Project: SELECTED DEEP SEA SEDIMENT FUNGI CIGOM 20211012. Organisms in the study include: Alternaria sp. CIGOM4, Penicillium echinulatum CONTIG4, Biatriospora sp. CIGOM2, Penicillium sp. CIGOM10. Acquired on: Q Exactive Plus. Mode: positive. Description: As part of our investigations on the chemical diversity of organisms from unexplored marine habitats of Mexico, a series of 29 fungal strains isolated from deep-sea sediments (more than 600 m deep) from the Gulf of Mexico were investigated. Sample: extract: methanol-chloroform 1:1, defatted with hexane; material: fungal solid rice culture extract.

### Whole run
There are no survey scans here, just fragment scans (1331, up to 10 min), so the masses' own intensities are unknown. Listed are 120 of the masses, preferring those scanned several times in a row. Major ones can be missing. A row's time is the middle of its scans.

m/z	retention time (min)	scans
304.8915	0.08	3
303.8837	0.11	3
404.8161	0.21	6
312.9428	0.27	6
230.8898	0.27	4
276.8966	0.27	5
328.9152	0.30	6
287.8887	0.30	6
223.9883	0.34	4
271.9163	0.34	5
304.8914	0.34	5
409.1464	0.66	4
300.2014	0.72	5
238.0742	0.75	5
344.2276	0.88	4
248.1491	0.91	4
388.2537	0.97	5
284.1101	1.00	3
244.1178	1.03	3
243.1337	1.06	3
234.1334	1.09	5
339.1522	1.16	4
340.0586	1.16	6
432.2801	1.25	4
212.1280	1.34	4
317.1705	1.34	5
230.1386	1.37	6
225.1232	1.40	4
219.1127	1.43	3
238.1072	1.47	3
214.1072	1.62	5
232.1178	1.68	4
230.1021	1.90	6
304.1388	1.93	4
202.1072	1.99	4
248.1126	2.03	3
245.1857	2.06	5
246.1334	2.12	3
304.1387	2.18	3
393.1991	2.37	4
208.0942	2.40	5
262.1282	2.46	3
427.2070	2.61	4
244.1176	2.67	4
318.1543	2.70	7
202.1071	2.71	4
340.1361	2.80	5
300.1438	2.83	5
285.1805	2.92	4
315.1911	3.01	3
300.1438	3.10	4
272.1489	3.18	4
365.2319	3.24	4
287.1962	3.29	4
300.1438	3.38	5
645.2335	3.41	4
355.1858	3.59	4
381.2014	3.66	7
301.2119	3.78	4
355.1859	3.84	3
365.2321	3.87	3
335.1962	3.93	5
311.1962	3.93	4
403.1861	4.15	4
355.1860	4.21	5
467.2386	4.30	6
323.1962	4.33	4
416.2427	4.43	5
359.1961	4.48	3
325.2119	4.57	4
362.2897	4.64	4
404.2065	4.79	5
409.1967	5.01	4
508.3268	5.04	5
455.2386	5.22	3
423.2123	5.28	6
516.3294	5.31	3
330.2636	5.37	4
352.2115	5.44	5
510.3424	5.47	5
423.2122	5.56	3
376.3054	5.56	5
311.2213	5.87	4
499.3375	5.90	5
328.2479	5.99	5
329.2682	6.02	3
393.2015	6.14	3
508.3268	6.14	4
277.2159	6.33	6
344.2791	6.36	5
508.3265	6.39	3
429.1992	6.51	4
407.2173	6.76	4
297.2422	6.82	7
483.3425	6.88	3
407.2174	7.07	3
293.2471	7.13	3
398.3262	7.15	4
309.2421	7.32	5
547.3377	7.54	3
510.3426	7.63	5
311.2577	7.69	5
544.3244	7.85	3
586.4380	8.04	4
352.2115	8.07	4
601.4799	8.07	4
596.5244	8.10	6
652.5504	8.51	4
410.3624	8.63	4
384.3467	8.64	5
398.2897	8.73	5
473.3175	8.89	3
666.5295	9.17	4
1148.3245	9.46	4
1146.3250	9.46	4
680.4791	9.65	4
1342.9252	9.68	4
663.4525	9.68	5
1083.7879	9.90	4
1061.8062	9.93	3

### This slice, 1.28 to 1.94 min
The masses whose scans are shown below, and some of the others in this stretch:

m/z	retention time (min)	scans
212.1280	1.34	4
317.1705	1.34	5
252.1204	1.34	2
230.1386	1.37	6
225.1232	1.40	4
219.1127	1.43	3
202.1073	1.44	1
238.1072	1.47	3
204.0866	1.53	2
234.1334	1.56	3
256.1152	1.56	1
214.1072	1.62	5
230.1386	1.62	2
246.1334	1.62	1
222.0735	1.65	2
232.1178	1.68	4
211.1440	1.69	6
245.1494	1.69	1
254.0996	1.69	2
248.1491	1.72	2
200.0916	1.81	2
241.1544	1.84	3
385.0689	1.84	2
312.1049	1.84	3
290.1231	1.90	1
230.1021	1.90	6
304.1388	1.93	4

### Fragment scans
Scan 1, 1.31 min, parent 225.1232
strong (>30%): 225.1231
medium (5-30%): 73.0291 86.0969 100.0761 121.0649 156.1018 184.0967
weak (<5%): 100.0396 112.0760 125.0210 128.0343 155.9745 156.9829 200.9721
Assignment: Ion formula probably C11H17N2O3+. Another ion of the same compound would help confirm this.
Fragment ions: 73.0291 = C3H5O2+; 86.0969 = C5H12N+; 100.0396 = C4H6NO2+; 100.0761 = C5H10NO+; 112.0760 = C6H10NO+; 121.0649 = C8H9O+; 128.0343 = C5H6NO3+; 156.1018 = C8H14NO2+; 184.0967 = C9H14NO3+; 225.1231 = C11H17N2O3+ precursor

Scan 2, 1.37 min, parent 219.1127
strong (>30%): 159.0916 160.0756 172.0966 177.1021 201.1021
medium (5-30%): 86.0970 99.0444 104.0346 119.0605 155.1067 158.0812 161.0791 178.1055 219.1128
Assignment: Ion C12H15N2O2+, likely [M+H]+ of C12H14N2O2; structure open. Class: Indoles and derivatives.
Fragment ions: 99.0444 = C5H7O2+; 119.0605 = C7H7N2+; 159.0916 = C10H11N2+; 160.0756 = C10H10NO+; 177.1021 = C10H13N2O+; 201.1021 = C12H13N2O+; 219.1128 = C12H15N2O2+ precursor

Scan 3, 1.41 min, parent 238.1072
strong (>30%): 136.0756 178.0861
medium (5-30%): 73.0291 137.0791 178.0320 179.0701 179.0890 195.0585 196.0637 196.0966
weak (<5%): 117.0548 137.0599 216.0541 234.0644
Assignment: [M+H]+ of C12H15NO4; best candidate, uncertain: methyl (2S)-2-acetamido-3-(4-hydroxyphenyl)propanoate, COC(=O)C(Cc1ccc(O)cc1)NC(C)=O. Class: Carboxylic acids and derivatives.
Fragment ions: 73.0291 = C3H5O2+; 136.0756 = C8H10NO+; 137.0599 = C8H9O2+; 178.0861 = C10H12NO2+; 179.0701 = C10H11O3+; 196.0966 = C10H14NO3+
Candidates for C12H15NO4 [M+H]+, with the chance of each: methyl (2S)-2-acetamido-3-(4-hydroxyphenyl)propanoate, COC(=O)C(Cc1ccc(O)cc1)NC(C)=O 60%; methyl (E,2R)-2-acetamido-5-(furan-2-yl)pent-4-enoate, COC(=O)C(CC=Cc1ccco1)NC(C)=O 5%; something else 35%

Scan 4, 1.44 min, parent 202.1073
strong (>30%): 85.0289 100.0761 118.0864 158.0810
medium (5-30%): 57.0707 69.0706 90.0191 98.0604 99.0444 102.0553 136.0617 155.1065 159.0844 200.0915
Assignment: Ion C9H16NO4+, likely [M+H]+ of C9H15NO4; structure open.
Fragment ions: 57.0707 = C4H9+; 69.0706 = C5H9+; 85.0289 = C4H5O2+; 90.0191 = C2H4NO3+; 98.0604 = C5H8NO+; 99.0444 = C5H7O2+; 100.0761 = C5H10NO+; 102.0553 = C4H8NO2+; 118.0864 = C5H12NO2+; 158.0810 = C7H12NO3+
Candidates for C9H15NO4 [M+H]+, with the chance of each: 3-methyl-2-(3-oxobutanoylamino)butanoic acid, CC(=O)CC(=O)NC(C(=O)O)C(C)C 4%; 3-hydroxy-N-(2-oxooxolan-3-yl)pentanamide, CCC(O)CC(=O)NC1CCOC1=O 4%; 3-hydroxy-2-(3-methylbut-2-enoylamino)butanoic acid, CC(C)=CC(=O)NC(C(=O)O)C(C)O 3%; something else 89%

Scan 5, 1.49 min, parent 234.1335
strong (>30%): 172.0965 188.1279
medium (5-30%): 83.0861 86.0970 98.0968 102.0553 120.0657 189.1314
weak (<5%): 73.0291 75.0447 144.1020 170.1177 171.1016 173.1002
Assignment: Ion C10H20NO5+, likely [M+H]+ of C10H19NO5; structure open. Class: Carboxylic acids and derivatives.
Fragment ions: 83.0861 = C6H11+; 86.0970 = C5H12N+; 98.0968 = C6H12N+; 102.0553 = C4H8NO2+; 120.0657 = C4H10NO3+; 171.1016 = C9H15O3+; 172.0965 = C8H14NO3+; 188.1279 = C9H18NO3+
Candidates for C10H19NO5 [M+H]+, with the chance of each: CCC(C)C(NC(=O)COCCO)C(=O)O (in silico) 12%; something else 88%

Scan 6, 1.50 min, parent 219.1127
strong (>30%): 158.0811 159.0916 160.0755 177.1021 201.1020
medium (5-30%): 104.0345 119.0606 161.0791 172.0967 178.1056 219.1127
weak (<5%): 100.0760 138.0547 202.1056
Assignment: Ion C12H15N2O2+, likely [M+H]+ of C12H14N2O2; structure open. Class: Indoles and derivatives.
Fragment ions: 119.0606 = C7H7N2+; 138.0547 = C7H8NO2+; 159.0916 = C10H11N2+; 160.0755 = C10H10NO+; 177.1021 = C10H13N2O+; 201.1020 = C12H13N2O+; 219.1127 = C12H15N2O2+ precursor

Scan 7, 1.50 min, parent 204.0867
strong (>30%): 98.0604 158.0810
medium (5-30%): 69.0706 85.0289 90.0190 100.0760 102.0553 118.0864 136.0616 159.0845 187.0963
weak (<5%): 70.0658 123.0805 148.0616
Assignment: Ion C8H14NO5+, likely [M+H]+ of C8H13NO5; structure open. Class: Carboxylic acids and derivatives.
Fragment ions: 69.0706 = C5H9+; 85.0289 = C4H5O2+; 90.0190 = C2H4NO3+; 98.0604 = C5H8NO+; 100.0760 = C5H10NO+; 102.0553 = C4H8NO2+; 118.0864 = C5H12NO2+; 136.0616 = C4H10NO4+; 158.0810 = C7H12NO3+

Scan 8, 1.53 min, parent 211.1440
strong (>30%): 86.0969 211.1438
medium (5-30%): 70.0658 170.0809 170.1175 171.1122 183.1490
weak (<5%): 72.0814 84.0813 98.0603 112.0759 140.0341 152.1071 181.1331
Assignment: Ion C11H19N2O2+, likely [M+H]+ of C11H18N2O2; structure open. Class: Carboxylic acids and derivatives.
Fragment ions: 70.0658 = C4H8N+; 72.0814 = C4H10N+; 84.0813 = C5H10N+; 86.0969 = C5H12N+; 98.0603 = C5H8NO+; 112.0759 = C6H10NO+; 152.1071 = C9H14NO+; 170.1175 = C9H16NO2+; 171.1122 = C8H15N2O2+; 181.1331 = C10H17N2O+; 183.1490 = C10H19N2O+; 211.1438 = C11H19N2O2+ precursor
Candidates for C11H18N2O2 [M+H]+, with the chance of each: Cyclo(proline-leucine), CC(C)CC1NC(=O)C2CCCN2C1=O 46%; something else 54%

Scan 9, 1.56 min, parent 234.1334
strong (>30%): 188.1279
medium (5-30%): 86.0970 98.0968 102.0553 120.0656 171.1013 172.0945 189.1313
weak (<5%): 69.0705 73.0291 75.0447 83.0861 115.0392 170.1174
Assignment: Ion C10H20NO5+, likely [M+H]+ of C10H19NO5; structure open. Class: Carboxylic acids and derivatives.
Fragment ions: 86.0970 = C5H12N+; 98.0968 = C6H12N+; 102.0553 = C4H8NO2+; 120.0656 = C4H10NO3+; 170.1174 = C9H16NO2+; 171.1013 = C9H15O3+; 188.1279 = C9H18NO3+
Candidates for C10H19NO5 [M+H]+, with the chance of each: CCC(C)C(NC(=O)COCCO)C(=O)O (in silico) 12%; something else 88%

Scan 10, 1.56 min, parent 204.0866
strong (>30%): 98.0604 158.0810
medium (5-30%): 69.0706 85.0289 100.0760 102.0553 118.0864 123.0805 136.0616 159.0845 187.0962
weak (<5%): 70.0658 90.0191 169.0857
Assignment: The ion is C8H14NO5+. Class: Carboxylic acids and derivatives.
Fragment ions: 69.0706 = C5H9+; 85.0289 = C4H5O2+; 98.0604 = C5H8NO+; 100.0760 = C5H10NO+; 102.0553 = C4H8NO2+; 118.0864 = C5H12NO2+; 136.0616 = C4H10NO4+; 158.0810 = C7H12NO3+

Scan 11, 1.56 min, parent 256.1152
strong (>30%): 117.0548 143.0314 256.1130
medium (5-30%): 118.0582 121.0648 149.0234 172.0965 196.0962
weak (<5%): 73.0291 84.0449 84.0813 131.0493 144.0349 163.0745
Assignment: Elutes with scan 5, and together they fit one molecule, C10H19NO5, as [M+H]+ there and [M+Na]+ here. Without that clue: Fragments with one fitting formula: 117.0548 C5H9O3+. Candidate ion formulas, none certain: C10H19NNaO5+, score 0.11. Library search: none.

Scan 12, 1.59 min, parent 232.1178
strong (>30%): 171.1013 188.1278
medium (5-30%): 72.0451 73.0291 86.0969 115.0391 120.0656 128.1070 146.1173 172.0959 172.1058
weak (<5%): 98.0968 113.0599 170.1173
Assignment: Ion C10H18NO5+, likely [M+H]+ of C10H17NO5; structure open. Class: Carboxylic acids and derivatives.
Fragment ions: 72.0451 = C3H6NO+; 73.0291 = C3H5O2+; 86.0969 = C5H12N+; 98.0968 = C6H12N+; 113.0599 = C6H9O2+; 115.0391 = C5H7O3+; 120.0656 = C4H10NO3+; 128.1070 = C7H14NO+; 146.1173 = C7H16NO2+; 170.1173 = C9H16NO2+; 171.1013 = C9H15O3+; 188.1278 = C9H18NO3+

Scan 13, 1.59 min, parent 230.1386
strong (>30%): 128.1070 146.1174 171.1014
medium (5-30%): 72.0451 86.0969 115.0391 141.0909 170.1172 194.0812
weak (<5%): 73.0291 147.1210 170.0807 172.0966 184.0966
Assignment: Ion C11H20NO4+, likely [M+H]+ of C11H19NO4; structure open.
Fragment ions: 72.0451 = C3H6NO+; 86.0969 = C5H12N+; 115.0391 = C5H7O3+; 128.1070 = C7H14NO+; 141.0909 = C8H13O2+; 146.1174 = C7H16NO2+; 170.1172 = C9H16NO2+; 171.1014 = C9H15O3+; 172.0966 = C8H14NO3+

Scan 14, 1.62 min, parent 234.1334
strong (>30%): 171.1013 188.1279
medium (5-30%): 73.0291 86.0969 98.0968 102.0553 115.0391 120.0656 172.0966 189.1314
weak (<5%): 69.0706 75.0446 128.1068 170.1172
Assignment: Ion C10H20NO5+, likely [M+H]+ of C10H19NO5; structure open. Class: Carboxylic acids and derivatives.
Fragment ions: 73.0291 = C3H5O2+; 86.0969 = C5H12N+; 98.0968 = C6H12N+; 102.0553 = C4H8NO2+; 115.0391 = C5H7O3+; 120.0656 = C4H10NO3+; 128.1068 = C7H14NO+; 171.1013 = C9H15O3+; 172.0966 = C8H14NO3+; 188.1279 = C9H18NO3+
Candidates for C10H19NO5 [M+H]+, with the chance of each: CCC(C)C(NC(=O)COCCO)C(=O)O (in silico) 12%; something else 88%

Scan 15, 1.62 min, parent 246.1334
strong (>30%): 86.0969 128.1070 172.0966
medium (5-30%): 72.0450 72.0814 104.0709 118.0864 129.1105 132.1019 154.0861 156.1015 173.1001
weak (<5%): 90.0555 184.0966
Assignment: Ion C11H20NO5+, likely [M+H]+ of C11H19NO5; structure open. Class: Carboxylic acids and derivatives.
Fragment ions: 72.0450 = C3H6NO+; 72.0814 = C4H10N+; 86.0969 = C5H12N+; 90.0555 = C3H8NO2+; 104.0709 = C4H10NO2+; 118.0864 = C5H12NO2+; 128.1070 = C7H14NO+; 132.1019 = C6H14NO2+; 154.0861 = C8H12NO2+; 156.1015 = C8H14NO2+; 172.0966 = C8H14NO3+

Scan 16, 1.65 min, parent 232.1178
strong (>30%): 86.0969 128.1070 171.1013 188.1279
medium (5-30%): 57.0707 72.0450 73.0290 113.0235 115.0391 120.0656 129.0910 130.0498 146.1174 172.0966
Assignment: Ion C10H18NO5+, likely [M+H]+ of C10H17NO5; structure open. Class: Carboxylic acids and derivatives.
Fragment ions: 57.0707 = C4H9+; 72.0450 = C3H6NO+; 73.0290 = C3H5O2+; 86.0969 = C5H12N+; 113.0235 = C5H5O3+; 115.0391 = C5H7O3+; 120.0656 = C4H10NO3+; 128.1070 = C7H14NO+; 129.0910 = C7H13O2+; 130.0498 = C5H8NO3+; 146.1174 = C7H16NO2+; 171.1013 = C9H15O3+; 172.0966 = C8H14NO3+; 188.1279 = C9H18NO3+

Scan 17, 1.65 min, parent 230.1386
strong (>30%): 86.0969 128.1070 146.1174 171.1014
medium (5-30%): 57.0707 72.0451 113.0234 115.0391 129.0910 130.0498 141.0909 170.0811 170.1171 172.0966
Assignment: Ion C11H20NO4+, likely [M+H]+ of C11H19NO4; structure open.
Fragment ions: 57.0707 = C4H9+; 72.0451 = C3H6NO+; 86.0969 = C5H12N+; 113.0234 = C5H5O3+; 115.0391 = C5H7O3+; 128.1070 = C7H14NO+; 129.0910 = C7H13O2+; 130.0498 = C5H8NO3+; 141.0909 = C8H13O2+; 146.1174 = C7H16NO2+; 170.0811 = C8H12NO3+; 170.1171 = C9H16NO2+; 171.1014 = C9H15O3+; 172.0966 = C8H14NO3+

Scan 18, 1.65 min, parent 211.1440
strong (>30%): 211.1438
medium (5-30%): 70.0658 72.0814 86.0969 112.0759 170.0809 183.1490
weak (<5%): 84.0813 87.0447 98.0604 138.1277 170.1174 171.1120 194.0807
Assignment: Ion C11H19N2O2+, likely [M+H]+ of C11H18N2O2; structure open. Class: Carboxylic acids and derivatives.
Fragment ions: 70.0658 = C4H8N+; 72.0814 = C4H10N+; 84.0813 = C5H10N+; 86.0969 = C5H12N+; 87.0447 = C4H7O2+; 98.0604 = C5H8NO+; 112.0759 = C6H10NO+; 138.1277 = C9H16N+; 170.1174 = C9H16NO2+; 183.1490 = C10H19N2O+; 211.1438 = C11H19N2O2+ precursor
Candidates for C11H18N2O2 [M+H]+, with the chance of each: Cyclo(proline-leucine), CC(C)CC1NC(=O)C2CCCN2C1=O 46%; CC(C)C1CC(=O)N2CCCC2C(=O)N1 4%; something else 50%

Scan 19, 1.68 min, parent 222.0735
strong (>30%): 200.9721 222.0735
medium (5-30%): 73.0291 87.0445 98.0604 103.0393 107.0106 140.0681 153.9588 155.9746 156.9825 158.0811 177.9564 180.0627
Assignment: Ion formula probably C9H13NNaO4+.
Fragment ions: 73.0291 = C3H5O2+; 87.0445 = C4H7O2+; 98.0604 = C5H8NO+; 103.0393 = C4H7O3+; 107.0106 = C4H4NaO2+; 140.0681 = C5H11NNaO2+; 158.0811 = C7H12NO3+; 180.0627 = C7H11NNaO3+; 222.0735 = C9H13NNaO4+ precursor

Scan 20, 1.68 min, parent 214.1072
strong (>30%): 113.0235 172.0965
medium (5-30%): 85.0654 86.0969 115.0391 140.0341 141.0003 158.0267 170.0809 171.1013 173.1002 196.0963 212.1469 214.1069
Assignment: Comes out with scan 12, and together they fit one molecule, C10H17NO5, as [M+H]+ there and [M+H-H2O]+ here. So this ion is probably C10H16NO4+.
Fragment ions: 85.0654 = C5H9O+; 86.0969 = C5H12N+; 113.0235 = C5H5O3+; 115.0391 = C5H7O3+; 140.0341 = C6H6NO3+; 170.0809 = C8H12NO3+; 171.1013 = C9H15O3+; 172.0965 = C8H14NO3+; 196.0963 = C10H14NO3+; 214.1069 = C10H16NO4+ precursor

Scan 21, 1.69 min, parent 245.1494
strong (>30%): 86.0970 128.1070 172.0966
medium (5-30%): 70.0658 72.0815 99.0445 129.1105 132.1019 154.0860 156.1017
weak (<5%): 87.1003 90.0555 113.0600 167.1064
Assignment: Ion C11H21N2O4+, likely [M+H]+ of C11H20N2O4; structure open. Class: Carboxylic acids and derivatives.
Fragment ions: 70.0658 = C4H8N+; 72.0815 = C4H10N+; 86.0970 = C5H12N+; 90.0555 = C3H8NO2+; 99.0445 = C5H7O2+; 113.0600 = C6H9O2+; 128.1070 = C7H14NO+; 132.1019 = C6H14NO2+; 154.0860 = C8H12NO2+; 156.1017 = C8H14NO2+; 167.1064 = C10H15O2+; 172.0966 = C8H14NO3+

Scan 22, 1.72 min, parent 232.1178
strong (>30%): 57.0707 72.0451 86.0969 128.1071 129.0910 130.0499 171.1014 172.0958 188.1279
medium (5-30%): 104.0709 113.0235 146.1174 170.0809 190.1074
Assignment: Ion C10H18NO5+, likely [M+H]+ of C10H17NO5; structure open. Class: Carboxylic acids and derivatives.
Fragment ions: 57.0707 = C4H9+; 72.0451 = C3H6NO+; 86.0969 = C5H12N+; 104.0709 = C4H10NO2+; 113.0235 = C5H5O3+; 128.1071 = C7H14NO+; 129.0910 = C7H13O2+; 130.0499 = C5H8NO3+; 146.1174 = C7H16NO2+; 170.0809 = C8H12NO3+; 171.1014 = C9H15O3+; 188.1279 = C9H18NO3+; 190.1074 = C8H16NO4+

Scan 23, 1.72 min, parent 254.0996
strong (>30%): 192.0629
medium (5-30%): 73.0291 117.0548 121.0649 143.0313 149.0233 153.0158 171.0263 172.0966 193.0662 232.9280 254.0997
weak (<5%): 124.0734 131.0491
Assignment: Comes out with scan 12, and the two masses fit one molecule, C10H17NO5, as [M+H]+ there and [M+Na]+ here. So this ion is probably C10H17NNaO5+.
Fragment ions: 73.0291 = C3H5O2+; 117.0548 = C5H9O3+; 121.0649 = C8H9O+; 124.0734 = C5H11NNaO+; 131.0491 = C9H7O+; 143.0313 = C4H8NaO4+; 149.0233 = C8H5O3+; 153.0158 = C5H6NaO4+; 171.0263 = C5H8NaO5+; 172.0966 = C8H14NO3+; 192.0629 = C8H11NNaO3+; 254.0997 = C10H17NNaO5+ precursor

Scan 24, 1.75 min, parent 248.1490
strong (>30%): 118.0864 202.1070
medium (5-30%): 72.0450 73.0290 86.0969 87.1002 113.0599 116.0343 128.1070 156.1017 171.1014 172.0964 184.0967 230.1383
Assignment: [M+H]+ of C11H21NO5, probably CCOC(=O)CCNC(=O)C(O)C(C)(C)CO. Class: Carboxylic acids and derivatives.
Fragment ions: 72.0450 = C3H6NO+; 73.0290 = C3H5O2+; 86.0969 = C5H12N+; 113.0599 = C6H9O2+; 116.0343 = C4H6NO3+; 118.0864 = C5H12NO2+ from *NCCC(=O)OCC; 128.1070 = C7H14NO+; 156.1017 = C8H14NO2+; 171.1014 = C9H15O3+; 172.0964 = C8H14NO3+; 184.0967 = C9H14NO3+; 202.1070 = C9H16NO4+; 230.1383 = C11H20NO4+
Candidates for C11H21NO5 [M+H]+, with the chance of each: CCOC(=O)CCNC(=O)C(O)C(C)(C)CO 71%; something else 29%

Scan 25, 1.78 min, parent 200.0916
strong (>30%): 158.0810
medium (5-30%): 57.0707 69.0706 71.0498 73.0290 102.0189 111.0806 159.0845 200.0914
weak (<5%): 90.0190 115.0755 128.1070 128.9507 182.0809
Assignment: The ion is C9H14NO4+.
Fragment ions: 57.0707 = C4H9+; 69.0706 = C5H9+; 71.0498 = C4H7O+; 73.0290 = C3H5O2+; 90.0190 = C2H4NO3+; 102.0189 = C3H4NO3+; 111.0806 = C7H11O+; 158.0810 = C7H12NO3+; 200.0914 = C9H14NO4+ precursor

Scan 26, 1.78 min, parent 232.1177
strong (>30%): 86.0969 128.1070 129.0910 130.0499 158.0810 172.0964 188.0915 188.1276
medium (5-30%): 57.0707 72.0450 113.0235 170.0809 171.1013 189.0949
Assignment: Ion C10H18NO5+, likely [M+H]+ of C10H17NO5; structure open. Class: Carboxylic acids and derivatives.
Fragment ions: 57.0707 = C4H9+; 72.0450 = C3H6NO+; 86.0969 = C5H12N+; 113.0235 = C5H5O3+; 128.1070 = C7H14NO+; 129.0910 = C7H13O2+; 130.0499 = C5H8NO3+; 158.0810 = C7H12NO3+; 170.0809 = C8H12NO3+; 171.1013 = C9H15O3+; 172.0964 = C8H14NO3+; 188.0915 = C8H14NO4+; 188.1276 = C9H18NO3+

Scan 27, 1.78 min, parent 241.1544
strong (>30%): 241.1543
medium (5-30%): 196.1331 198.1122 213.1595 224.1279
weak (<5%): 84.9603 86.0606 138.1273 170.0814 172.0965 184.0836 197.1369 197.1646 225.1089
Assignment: The ion is C12H21N2O3+. Class: Carboxylic acids and derivatives.
Fragment ions: 86.0606 = C4H8NO+; 138.1273 = C9H16N+; 170.0814 = C8H12NO3+; 172.0965 = C8H14NO3+; 196.1331 = C11H18NO2+; 197.1646 = C11H21N2O+; 198.1122 = C10H16NO3+; 213.1595 = C11H21N2O2+; 224.1279 = C12H18NO3+; 241.1543 = C12H21N2O3+ precursor

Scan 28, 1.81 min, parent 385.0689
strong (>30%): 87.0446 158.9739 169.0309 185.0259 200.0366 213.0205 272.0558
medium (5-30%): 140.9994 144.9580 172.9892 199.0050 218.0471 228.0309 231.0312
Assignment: Probably not a sample metabolite as such: iron adduct ion, FeC14H21N2O7+.

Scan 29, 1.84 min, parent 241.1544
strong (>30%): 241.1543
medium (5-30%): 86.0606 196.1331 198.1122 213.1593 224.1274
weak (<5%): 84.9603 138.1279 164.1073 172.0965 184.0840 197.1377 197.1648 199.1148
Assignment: The ion is C12H21N2O3+. Class: Carboxylic acids and derivatives.
Fragment ions: 86.0606 = C4H8NO+; 138.1279 = C9H16N+; 164.1073 = C10H14NO+; 172.0965 = C8H14NO3+; 196.1331 = C11H18NO2+; 197.1648 = C11H21N2O+; 198.1122 = C10H16NO3+; 213.1593 = C11H21N2O2+; 241.1543 = C12H21N2O3+ precursor

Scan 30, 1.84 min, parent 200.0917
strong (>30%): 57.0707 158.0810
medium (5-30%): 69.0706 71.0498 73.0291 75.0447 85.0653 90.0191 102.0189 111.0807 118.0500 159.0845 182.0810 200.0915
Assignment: The ion is C9H14NO4+.
Fragment ions: 57.0707 = C4H9+; 69.0706 = C5H9+; 71.0498 = C4H7O+; 73.0291 = C3H5O2+; 75.0447 = C3H7O2+; 85.0653 = C5H9O+; 90.0191 = C2H4NO3+; 102.0189 = C3H4NO3+; 111.0807 = C7H11O+; 118.0500 = C4H8NO3+; 158.0810 = C7H12NO3+; 182.0810 = C9H12NO3+; 200.0915 = C9H14NO4+ precursor

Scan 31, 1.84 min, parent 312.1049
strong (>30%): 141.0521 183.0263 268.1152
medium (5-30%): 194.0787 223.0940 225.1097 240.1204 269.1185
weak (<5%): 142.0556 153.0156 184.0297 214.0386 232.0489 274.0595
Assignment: Ion C12H19NNaO7+, likely [M+Na]+ of C12H19NO7; structure open. Class: Carboxylic acids and derivatives. Another ion of the same compound would help confirm this.
Fragment ions: 141.0521 = C5H10NaO3+; 183.0263 = C6H8NaO5+; 194.0787 = C8H13NNaO3+; 223.0940 = C10H16NaO4+; 225.1097 = C10H18NaO4+; 240.1204 = C10H19NNaO4+; 268.1152 = C11H19NNaO5+

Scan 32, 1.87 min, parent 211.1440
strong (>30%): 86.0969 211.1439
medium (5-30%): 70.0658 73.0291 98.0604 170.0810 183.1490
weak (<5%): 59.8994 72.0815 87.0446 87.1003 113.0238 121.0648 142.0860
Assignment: [M+H]+ of C11H18N2O2; probably Cyclo(proline-leucine), CC(C)CC1NC(=O)C2CCCN2C1=O or a near isomer. Class: Carboxylic acids and derivatives.
Fragment ions: 70.0658 = C4H8N+; 72.0815 = C4H10N+; 73.0291 = C3H5O2+; 86.0969 = C5H12N+; 87.0446 = C4H7O2+; 98.0604 = C5H8NO+; 121.0648 = C8H9O+; 142.0860 = C7H12NO2+; 183.1490 = C10H19N2O+; 211.1439 = C11H19N2O2+ precursor
Candidates for C11H18N2O2 [M+H]+, with the chance of each: Cyclo(proline-leucine), CC(C)CC1NC(=O)C2CCCN2C1=O 46%; CC(C)C1C(=O)N2CCCC2C(=O)N1C 3%; CC(C)C1CC(=O)N2CCCC2C(=O)N1 3%; something else 48%

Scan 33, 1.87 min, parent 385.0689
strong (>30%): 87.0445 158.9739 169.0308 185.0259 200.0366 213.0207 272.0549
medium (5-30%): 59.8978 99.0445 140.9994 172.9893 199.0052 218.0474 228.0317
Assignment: Probably not a sample metabolite as such: iron adduct ion, FeC14H21N2O7+.

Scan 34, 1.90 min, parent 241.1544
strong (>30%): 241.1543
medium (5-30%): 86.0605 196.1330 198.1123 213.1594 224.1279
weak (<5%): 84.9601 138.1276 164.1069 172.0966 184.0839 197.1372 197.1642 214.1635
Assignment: The ion is C12H21N2O3+. Class: Carboxylic acids and derivatives.
Fragment ions: 86.0605 = C4H8NO+; 138.1276 = C9H16N+; 164.1069 = C10H14NO+; 172.0966 = C8H14NO3+; 196.1330 = C11H18NO2+; 197.1642 = C11H21N2O+; 198.1123 = C10H16NO3+; 213.1594 = C11H21N2O2+; 224.1279 = C12H18NO3+; 241.1543 = C12H21N2O3+ precursor

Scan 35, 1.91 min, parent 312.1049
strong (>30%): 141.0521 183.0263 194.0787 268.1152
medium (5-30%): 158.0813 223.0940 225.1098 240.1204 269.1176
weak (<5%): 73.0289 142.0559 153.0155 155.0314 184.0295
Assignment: Ion C12H19NNaO7+, likely [M+Na]+ of C12H19NO7; structure open. Class: Carboxylic acids and derivatives. Another ion of the same compound would help confirm this.
Fragment ions: 141.0521 = C5H10NaO3+; 158.0813 = C7H12NO3+; 183.0263 = C6H8NaO5+; 194.0787 = C8H13NNaO3+; 223.0940 = C10H16NaO4+; 225.1098 = C10H18NaO4+; 240.1204 = C10H19NNaO4+; 268.1152 = C11H19NNaO5+

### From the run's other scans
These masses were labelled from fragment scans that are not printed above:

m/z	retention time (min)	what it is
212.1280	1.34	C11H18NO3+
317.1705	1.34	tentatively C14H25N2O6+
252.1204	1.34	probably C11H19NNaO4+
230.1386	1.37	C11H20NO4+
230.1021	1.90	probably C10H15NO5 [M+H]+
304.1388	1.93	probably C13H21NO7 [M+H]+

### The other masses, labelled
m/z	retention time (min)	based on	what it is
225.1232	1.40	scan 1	tentatively C11H17N2O3+
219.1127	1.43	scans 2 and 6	probably C12H14N2O2 [M+H]+
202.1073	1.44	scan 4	probably C9H15NO4 [M+H]+
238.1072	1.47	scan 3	tentatively methyl (2S)-2-acetamido-3-(4-hydroxyphenyl)propanoate, C12H15NO4 [M+H]+
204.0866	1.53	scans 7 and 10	probably C8H13NO5 [M+H]+
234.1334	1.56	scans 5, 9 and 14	probably C10H19NO5 [M+H]+
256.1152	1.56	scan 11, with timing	probably [M+Na]+ of the molecule that gives 234.1334 (C10H19NO5)
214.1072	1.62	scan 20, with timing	probably [M+H-H2O]+ of the molecule that gives 232.1178 (C10H17NO5)
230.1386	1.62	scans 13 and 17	probably C11H19NO4 [M+H]+
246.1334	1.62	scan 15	probably C11H19NO5 [M+H]+
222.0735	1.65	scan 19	tentatively C9H13NNaO4+
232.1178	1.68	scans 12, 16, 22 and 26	probably C10H17NO5 [M+H]+
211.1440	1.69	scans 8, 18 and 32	likely Cyclo(proline-leucine) or an isomer, C11H18N2O2 [M+H]+
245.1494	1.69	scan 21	probably C11H20N2O4 [M+H]+
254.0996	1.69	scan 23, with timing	probably [M+Na]+ of the molecule that gives 232.1178 (C10H17NO5)
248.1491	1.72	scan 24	likely CCOC(=O)CCNC(=O)C(O)C(C)(C)CO, C11H21NO5 [M+H]+
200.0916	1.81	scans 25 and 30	C9H14NO4+
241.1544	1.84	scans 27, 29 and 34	C12H21N2O3+
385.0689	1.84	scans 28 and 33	probably an iron adduct ion
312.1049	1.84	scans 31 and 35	probably C12H19NO7 [M+Na]+
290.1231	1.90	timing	probably [M+H]+ of the molecule that gives 312.1049 (C12H19NO7)

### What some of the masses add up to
- At 1.56 min, 2 masses probably come from one molecule, C10H19NO5: 234.1334 [M+H]+ and 256.1152 [M+Na]+.
- At 1.68 min, 3 masses probably come from one molecule, C10H17NO5: 232.1178 [M+H]+, 254.0996 [M+Na]+ and 214.1072 [M+H-H2O]+.
- At 1.84 min, 2 masses probably come from one molecule, C12H19NO7: 312.1049 [M+Na]+ and 290.1231 [M+H]+.